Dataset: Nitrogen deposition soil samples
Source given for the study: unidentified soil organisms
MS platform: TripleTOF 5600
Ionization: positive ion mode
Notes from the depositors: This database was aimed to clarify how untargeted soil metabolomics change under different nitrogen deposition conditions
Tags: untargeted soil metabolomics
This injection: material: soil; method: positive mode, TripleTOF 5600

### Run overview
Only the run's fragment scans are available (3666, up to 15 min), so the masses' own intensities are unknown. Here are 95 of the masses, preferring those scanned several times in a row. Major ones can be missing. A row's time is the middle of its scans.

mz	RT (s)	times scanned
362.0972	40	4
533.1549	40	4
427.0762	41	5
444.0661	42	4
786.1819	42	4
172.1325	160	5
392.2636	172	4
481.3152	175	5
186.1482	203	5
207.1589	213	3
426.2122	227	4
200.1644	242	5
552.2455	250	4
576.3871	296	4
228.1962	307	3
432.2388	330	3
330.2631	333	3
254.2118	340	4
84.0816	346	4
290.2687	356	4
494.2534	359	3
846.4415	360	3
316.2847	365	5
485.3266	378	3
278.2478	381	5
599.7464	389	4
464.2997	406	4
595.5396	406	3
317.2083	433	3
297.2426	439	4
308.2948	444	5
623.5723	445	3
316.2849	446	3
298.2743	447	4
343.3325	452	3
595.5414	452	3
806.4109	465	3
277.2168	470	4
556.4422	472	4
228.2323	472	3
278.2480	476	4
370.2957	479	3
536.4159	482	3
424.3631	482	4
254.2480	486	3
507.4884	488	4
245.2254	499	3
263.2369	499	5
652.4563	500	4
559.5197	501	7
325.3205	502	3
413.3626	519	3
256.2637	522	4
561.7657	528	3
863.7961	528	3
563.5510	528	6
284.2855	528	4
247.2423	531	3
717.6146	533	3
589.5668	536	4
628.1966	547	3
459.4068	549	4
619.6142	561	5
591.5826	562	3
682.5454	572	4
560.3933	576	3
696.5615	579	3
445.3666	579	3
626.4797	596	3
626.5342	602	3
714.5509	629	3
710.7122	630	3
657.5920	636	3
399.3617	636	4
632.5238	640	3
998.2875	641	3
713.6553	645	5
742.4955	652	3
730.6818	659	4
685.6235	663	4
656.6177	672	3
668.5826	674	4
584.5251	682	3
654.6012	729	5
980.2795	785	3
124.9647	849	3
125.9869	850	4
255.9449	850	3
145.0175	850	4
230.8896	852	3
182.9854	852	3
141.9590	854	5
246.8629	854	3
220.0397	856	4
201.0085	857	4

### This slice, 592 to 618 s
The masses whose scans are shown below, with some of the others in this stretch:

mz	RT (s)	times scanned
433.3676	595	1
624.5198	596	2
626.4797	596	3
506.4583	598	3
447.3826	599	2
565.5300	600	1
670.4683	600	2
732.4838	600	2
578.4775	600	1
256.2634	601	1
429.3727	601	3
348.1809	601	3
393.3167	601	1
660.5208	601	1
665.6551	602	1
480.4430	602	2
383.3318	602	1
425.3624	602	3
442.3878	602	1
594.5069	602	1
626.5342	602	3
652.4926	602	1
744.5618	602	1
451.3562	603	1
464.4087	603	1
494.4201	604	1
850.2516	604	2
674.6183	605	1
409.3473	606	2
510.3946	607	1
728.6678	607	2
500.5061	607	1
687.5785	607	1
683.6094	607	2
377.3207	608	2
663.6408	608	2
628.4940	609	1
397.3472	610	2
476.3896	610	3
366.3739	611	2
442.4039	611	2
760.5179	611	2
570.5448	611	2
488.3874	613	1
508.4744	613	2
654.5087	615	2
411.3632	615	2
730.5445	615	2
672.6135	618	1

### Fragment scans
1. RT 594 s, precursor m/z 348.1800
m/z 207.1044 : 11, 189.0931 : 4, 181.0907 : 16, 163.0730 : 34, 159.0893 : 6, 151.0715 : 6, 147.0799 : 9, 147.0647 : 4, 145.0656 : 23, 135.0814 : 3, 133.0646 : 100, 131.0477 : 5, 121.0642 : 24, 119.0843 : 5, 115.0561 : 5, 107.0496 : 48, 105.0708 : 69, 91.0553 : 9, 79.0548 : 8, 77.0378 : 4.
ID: Fragment formulas: 133.0646 C9H9O+, 121.0642 C8H9O+, 107.0496 C7H7O+, 105.0708 C8H9+. Likely formula C19H22O5 ([M+NH4]+, ion C19H26NO5+).
Chance of each structure for C19H22O5 [M+NH4]+:
- OCC(O)COc1ccc(Cc2ccc(OCC3CO3)cc2)cc1, p=13%
- OCC(O)COc1ccccc1Cc1ccccc1OCC1CO1, p=6%
- OCC(O)COc1ccccc1Cc1ccc(OCC2CO2)cc1, p=5%
- something else, p=76%

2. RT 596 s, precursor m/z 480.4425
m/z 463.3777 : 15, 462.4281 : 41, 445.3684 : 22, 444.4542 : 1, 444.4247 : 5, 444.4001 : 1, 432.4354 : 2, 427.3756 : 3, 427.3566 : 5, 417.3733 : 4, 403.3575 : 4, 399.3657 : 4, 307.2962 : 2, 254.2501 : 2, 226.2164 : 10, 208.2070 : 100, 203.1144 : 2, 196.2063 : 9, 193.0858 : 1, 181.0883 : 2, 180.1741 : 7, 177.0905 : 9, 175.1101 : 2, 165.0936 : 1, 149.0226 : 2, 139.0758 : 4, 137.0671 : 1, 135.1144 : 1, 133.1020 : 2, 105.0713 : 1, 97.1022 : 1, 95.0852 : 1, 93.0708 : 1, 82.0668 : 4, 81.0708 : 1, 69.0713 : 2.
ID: Assigned ions: 462.4281 C30H56NO2+, 226.2164 C14H28NO+, 208.2070 C14H26N+, 177.0905 C11H13O2+. A weak lead: Cer 30:2;O2, C30H57NO3, [M+H]+.

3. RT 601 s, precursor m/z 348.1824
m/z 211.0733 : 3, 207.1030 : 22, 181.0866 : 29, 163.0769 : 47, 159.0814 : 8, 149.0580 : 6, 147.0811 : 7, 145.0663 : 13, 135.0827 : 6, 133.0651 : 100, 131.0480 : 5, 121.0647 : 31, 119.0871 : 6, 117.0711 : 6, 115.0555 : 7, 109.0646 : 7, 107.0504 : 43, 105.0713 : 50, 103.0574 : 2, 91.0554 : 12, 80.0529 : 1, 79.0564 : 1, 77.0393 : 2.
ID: Fragments: 207.1030 C12H15O3+, 181.0866 C10H13O3+, 159.0814 C11H11O+, 133.0651 C9H9O+, 121.0647 C8H9O+, 91.0554 C7H7+. Likely formula C19H22O5 ([M+NH4]+, ion C19H26NO5+).
Chance of each structure for C19H22O5 [M+NH4]+:
- OCC(O)COc1ccc(Cc2ccc(OCC3CO3)cc2)cc1, p=13%
- OCC(O)COc1ccccc1Cc1ccccc1OCC1CO1, p=6%
- OCC(O)COc1ccccc1Cc1ccc(OCC2CO2)cc1, p=5%
- something else, p=76%

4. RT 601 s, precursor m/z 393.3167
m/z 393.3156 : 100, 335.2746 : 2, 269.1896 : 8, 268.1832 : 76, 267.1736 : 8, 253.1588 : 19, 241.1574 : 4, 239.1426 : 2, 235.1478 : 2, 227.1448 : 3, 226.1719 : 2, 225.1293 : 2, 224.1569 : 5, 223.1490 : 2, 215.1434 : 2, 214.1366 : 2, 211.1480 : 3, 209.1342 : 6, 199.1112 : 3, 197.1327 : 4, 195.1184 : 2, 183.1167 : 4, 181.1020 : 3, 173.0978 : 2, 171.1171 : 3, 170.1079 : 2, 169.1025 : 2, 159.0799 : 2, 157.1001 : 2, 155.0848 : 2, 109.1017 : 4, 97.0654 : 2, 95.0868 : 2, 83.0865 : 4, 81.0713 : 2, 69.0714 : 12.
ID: Assigned ions: 267.1736 C19H23O+, 253.1588 C18H21O+, 241.1574 C17H21O+, 197.1327 C15H17+, 183.1167 C14H15+, 83.0865 C6H11+. Tentatively Ergosta-4,6,8(14),22-tetraen-3-one, CC(C)C(C)C=CC(C)C1CCC2=C3C=CC4=CC(=O)CCC4(C)C3CCC21C (C28H40O, [M+H]+).
Chance of each structure for C28H40O [M+H]+:
- Ergosta-4,6,8(14),22-tetraen-3-one, CC(C)C(C)C=CC(C)C1CCC2=C3C=CC4=CC(=O)CCC4(C)C3CCC21C, p=66%
- something else, p=34%

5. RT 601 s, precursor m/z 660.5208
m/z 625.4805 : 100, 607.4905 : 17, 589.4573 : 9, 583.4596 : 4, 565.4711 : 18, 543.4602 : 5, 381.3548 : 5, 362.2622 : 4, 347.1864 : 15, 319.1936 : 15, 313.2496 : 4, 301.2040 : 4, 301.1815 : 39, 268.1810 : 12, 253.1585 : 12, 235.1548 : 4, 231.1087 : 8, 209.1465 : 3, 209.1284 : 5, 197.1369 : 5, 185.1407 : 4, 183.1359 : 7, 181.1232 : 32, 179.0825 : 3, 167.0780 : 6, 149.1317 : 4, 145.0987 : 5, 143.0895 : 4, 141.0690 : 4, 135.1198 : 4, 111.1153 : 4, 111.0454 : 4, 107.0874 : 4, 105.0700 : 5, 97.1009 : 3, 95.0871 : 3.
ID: Mass differences fit H2O + NH3 to 625.4805. Fragments: 625.4805 C40H65O5+, 607.4905 C37H67O6+, 347.1864 C20H27O5+, 301.1815 C19H25O3+, 253.1585 C18H21O+, 181.1232 C11H17O2+. Ion formula probably C40H70NO6+.

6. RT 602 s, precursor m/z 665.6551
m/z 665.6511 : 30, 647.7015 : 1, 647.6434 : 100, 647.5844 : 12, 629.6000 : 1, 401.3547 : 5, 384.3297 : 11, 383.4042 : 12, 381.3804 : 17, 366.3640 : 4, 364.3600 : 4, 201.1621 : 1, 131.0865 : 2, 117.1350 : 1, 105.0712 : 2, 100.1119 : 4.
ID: Mass differences fit H2O to 647.6434. Formula candidates: C42H85N2O3+ 0.89. If right, neutral C42H84N2O3, [M+H]+. Assuming C42H85N2O3+: assigned ions: 647.6434 C42H83N2O2+, 364.3600 C24H46NO+.

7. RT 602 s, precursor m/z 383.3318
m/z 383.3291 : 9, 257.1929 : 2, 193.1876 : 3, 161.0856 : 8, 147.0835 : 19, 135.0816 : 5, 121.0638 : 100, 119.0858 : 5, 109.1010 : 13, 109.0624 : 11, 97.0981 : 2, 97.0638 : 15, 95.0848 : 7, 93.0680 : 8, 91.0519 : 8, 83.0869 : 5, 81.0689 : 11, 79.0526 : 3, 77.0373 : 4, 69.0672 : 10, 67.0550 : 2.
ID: Ion formula probably C27H43O+. May be an in-source fragment.

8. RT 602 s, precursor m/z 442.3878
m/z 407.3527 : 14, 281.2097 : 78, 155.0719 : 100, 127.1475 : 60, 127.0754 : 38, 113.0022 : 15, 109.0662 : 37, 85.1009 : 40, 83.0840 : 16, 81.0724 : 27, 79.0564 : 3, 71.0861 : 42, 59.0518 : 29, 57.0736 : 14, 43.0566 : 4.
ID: Mass differences fit H2O + NH3 to 407.3527. Composition C26H52NO4+; not identified further. This ion alone may not settle the call.

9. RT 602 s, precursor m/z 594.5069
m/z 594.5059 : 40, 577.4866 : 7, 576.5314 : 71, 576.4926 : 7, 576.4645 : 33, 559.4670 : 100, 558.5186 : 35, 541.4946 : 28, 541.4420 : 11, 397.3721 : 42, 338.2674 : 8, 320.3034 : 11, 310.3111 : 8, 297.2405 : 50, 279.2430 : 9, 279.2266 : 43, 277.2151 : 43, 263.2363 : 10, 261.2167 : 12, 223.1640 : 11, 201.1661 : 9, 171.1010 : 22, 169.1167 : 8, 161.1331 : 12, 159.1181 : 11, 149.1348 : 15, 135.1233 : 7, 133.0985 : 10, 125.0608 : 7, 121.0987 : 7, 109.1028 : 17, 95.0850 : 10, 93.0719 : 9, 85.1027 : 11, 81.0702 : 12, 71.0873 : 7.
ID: Mass differences fit H2O + NH3 to 559.4670. Assigned product ions: 297.2405 C18H33O3+, 277.2151 C18H29O2+. Ion formula probably C36H68NO5+.

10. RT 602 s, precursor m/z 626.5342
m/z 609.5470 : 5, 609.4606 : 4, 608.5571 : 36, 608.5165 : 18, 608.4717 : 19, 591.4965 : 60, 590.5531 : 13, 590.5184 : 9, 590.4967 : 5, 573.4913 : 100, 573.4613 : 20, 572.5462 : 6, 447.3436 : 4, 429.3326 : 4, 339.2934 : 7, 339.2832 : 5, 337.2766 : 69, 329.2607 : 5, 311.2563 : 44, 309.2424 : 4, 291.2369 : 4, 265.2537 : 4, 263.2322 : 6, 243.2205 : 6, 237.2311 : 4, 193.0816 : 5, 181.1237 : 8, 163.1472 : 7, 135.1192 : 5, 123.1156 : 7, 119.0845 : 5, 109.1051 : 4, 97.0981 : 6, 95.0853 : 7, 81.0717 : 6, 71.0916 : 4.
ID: Mass differences fit H2O + NH3 to 591.4965. Assigned product ions: 591.4965 C37H67O5+, 590.5184 C37H68NO4+, 573.4913 C37H65O4+, 311.2563 C19H35O3+, 123.1156 C9H15+, 95.0853 C7H11+. Ion formula probably C37H72NO6+.

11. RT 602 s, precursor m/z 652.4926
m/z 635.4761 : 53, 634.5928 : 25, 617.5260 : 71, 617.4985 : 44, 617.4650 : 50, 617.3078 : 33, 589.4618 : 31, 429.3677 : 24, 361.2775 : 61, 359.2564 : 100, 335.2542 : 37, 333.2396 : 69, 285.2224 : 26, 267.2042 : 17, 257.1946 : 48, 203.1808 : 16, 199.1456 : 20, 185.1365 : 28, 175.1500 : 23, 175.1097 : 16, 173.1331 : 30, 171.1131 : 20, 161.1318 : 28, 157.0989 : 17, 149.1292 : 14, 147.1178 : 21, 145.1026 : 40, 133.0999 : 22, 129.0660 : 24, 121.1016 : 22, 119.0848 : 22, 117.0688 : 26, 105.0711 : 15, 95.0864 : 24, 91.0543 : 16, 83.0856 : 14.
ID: Assigned product ions: 589.4618 C40H61O3+, 359.2564 C23H35O3+. Ion formula probably C41H66NO5+.

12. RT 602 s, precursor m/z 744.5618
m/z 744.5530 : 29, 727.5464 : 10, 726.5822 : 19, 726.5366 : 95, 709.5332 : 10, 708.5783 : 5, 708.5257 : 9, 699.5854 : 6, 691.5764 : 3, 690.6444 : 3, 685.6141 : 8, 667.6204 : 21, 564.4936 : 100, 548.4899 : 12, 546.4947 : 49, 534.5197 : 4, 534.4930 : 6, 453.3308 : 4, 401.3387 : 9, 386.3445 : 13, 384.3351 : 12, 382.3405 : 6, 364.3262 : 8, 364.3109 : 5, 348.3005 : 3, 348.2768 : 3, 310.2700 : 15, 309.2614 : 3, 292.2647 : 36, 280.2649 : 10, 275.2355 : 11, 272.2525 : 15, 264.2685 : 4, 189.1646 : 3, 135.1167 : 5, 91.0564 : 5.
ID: Assigned ions: 548.4899 C31H66NO6+, 386.3445 C26H44NO+, 292.2647 C19H34NO+. Likely the lipid HexCer 35:2;O4 (C41H77NO10, [M+H]+).

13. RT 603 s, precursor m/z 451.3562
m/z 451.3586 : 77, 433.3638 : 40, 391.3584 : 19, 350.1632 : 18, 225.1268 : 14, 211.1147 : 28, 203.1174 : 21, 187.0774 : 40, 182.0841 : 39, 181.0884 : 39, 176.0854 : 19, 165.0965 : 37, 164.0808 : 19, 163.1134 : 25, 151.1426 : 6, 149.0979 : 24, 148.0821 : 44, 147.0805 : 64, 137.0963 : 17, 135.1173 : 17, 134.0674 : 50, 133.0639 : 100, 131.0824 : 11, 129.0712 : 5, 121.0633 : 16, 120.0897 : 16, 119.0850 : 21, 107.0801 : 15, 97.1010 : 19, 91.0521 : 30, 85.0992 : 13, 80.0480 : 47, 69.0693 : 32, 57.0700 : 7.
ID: Composition C29H48NaO2+; not identified further. This ion alone may not settle the call.

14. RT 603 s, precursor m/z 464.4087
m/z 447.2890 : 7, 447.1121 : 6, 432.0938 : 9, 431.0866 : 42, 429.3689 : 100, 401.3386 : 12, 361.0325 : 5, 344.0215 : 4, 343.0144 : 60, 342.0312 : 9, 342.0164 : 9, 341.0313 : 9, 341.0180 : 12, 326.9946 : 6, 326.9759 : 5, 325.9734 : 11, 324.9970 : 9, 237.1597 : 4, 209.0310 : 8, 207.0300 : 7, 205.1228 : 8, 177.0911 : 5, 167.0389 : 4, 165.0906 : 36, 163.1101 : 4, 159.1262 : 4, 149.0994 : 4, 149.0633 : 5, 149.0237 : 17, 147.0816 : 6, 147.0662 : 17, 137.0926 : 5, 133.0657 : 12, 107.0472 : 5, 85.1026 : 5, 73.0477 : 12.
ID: Fragments: 401.3386 C27H45O2+, 205.1228 C13H17O2+, 177.0911 C11H13O2+, 165.0906 C10H13O2+, 147.0816 C10H11O+, 133.0657 C9H9O+. Ion formula probably C29H54NO3+.

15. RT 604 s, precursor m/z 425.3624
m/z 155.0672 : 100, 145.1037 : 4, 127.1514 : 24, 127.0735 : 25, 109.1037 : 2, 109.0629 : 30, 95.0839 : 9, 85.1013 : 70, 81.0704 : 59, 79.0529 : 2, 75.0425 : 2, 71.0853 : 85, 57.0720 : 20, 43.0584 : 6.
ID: Fragment formulas: 85.1013 C6H13+, 81.0704 C6H9+, 71.0853 C5H11+. Neutral formula C26H48O4 ([M+H]+); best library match DINCH, SMILES CC(C)CCCCCCOC(=O)C1CCCCC1C(=O)OCCCCCCC(C)C.

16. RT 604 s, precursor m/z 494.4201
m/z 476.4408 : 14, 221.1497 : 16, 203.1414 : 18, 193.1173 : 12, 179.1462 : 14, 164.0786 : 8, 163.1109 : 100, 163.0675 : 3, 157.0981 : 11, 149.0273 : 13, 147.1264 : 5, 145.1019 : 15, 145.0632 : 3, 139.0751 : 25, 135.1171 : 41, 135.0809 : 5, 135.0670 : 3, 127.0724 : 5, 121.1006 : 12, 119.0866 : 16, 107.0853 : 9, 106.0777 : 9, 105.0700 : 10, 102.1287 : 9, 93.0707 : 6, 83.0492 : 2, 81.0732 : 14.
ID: Fragments: 163.1109 C11H15O+, 145.1019 C11H13+, 139.0751 C8H11O2+, 135.1171 C10H15+, 121.1006 C9H13+, 119.0866 C9H11+. Ion formula probably C30H56NO4+.

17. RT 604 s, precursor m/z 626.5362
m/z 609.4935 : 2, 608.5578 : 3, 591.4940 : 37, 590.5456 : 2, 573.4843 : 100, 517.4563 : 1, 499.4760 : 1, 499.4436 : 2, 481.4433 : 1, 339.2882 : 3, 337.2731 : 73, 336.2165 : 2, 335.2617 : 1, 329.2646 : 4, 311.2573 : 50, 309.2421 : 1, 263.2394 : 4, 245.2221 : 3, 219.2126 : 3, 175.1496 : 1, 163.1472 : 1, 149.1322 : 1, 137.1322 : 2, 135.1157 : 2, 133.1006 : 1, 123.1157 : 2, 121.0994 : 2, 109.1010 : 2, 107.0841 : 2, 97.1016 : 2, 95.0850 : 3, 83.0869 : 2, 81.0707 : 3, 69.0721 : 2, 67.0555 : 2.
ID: Fragment formulas: 591.4940 C37H67O5+, 573.4843 C37H65O4+, 337.2731 C21H37O3+, 311.2573 C19H35O3+. Likely formula C37H68O6 ([M+NH4]+, ion C37H72NO6+).
Chance of each structure for C37H68O6 [M+NH4]+:
- CCCCCCC(O)CC=CCCCCCCCC(=O)OCOC(=O)CCCCCCCC=CCC(O)CCCCCC, p=6%
- something else, p=94%

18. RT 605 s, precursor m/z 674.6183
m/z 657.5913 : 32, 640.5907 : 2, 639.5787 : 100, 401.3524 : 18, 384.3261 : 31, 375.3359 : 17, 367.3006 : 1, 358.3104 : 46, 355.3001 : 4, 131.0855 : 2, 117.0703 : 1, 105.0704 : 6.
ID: Mass differences fit NH3 to 657.5913, H2O + NH3 to 639.5787. Ion formula probably C42H80N3O3+. This ion alone may not settle the call.

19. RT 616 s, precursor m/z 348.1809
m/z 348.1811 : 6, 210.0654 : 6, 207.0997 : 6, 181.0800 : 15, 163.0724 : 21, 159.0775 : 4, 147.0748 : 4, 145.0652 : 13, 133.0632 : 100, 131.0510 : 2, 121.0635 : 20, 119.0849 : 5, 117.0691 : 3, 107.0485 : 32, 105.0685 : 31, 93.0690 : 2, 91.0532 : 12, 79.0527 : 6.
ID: Ion formula probably C19H26NO5+. This ion alone may not settle the call. Much of the strong signal is not assigned to this ion.

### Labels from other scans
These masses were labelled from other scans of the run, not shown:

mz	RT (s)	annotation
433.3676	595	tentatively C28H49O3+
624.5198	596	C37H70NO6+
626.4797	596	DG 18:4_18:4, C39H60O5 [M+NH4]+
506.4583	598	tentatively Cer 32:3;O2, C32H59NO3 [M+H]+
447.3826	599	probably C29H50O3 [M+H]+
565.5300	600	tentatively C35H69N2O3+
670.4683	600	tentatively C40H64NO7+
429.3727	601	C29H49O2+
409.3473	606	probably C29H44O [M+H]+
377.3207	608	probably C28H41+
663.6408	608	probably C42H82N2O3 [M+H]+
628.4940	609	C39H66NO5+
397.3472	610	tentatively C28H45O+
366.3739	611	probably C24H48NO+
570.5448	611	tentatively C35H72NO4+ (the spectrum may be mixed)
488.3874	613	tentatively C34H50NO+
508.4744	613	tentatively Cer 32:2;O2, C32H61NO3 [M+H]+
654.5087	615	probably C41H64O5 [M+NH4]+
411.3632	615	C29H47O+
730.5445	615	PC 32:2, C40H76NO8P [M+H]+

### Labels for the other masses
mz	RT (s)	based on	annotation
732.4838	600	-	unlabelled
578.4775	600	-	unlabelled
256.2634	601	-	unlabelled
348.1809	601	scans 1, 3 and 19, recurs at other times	probably C19H22O5 [M+NH4]+ (perhaps background, or a peak's tail)
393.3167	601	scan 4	tentatively Ergosta-4,6,8(14),22-tetraen-3-one, C28H40O [M+H]+
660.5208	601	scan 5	tentatively C40H70NO6+
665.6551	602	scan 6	unlabelled
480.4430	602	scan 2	tentatively Cer 30:2;O2, C30H57NO3 [M+H]+
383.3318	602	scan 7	tentatively C27H43O+
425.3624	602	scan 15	putatively DINCH, C26H48O4 [M+H]+, usually a lab contaminant
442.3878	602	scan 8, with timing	probably [M+NH4]+ of the molecule that gives 425.3624 (putatively DINCH), usually a lab contaminant
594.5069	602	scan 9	tentatively C36H68NO5+
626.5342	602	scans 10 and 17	probably C37H68O6 [M+NH4]+
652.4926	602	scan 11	tentatively C41H66NO5+
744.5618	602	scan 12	likely HexCer 35:2;O4, C41H77NO10 [M+H]+
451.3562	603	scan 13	probably C29H48NaO2+
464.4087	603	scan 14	tentatively C29H54NO3+
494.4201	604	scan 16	tentatively C30H56NO4+
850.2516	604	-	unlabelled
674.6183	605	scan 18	tentatively C42H80N3O3+
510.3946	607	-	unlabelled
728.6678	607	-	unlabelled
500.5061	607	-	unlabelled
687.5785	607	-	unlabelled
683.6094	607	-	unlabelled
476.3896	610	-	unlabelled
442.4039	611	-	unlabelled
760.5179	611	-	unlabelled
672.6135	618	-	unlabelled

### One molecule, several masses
- At 602 s, 2 masses probably come from one molecule, putatively DINCH (C26H48O4), usually a lab contaminant: 425.3624 [M+H]+ and 442.3878 [M+NH4]+.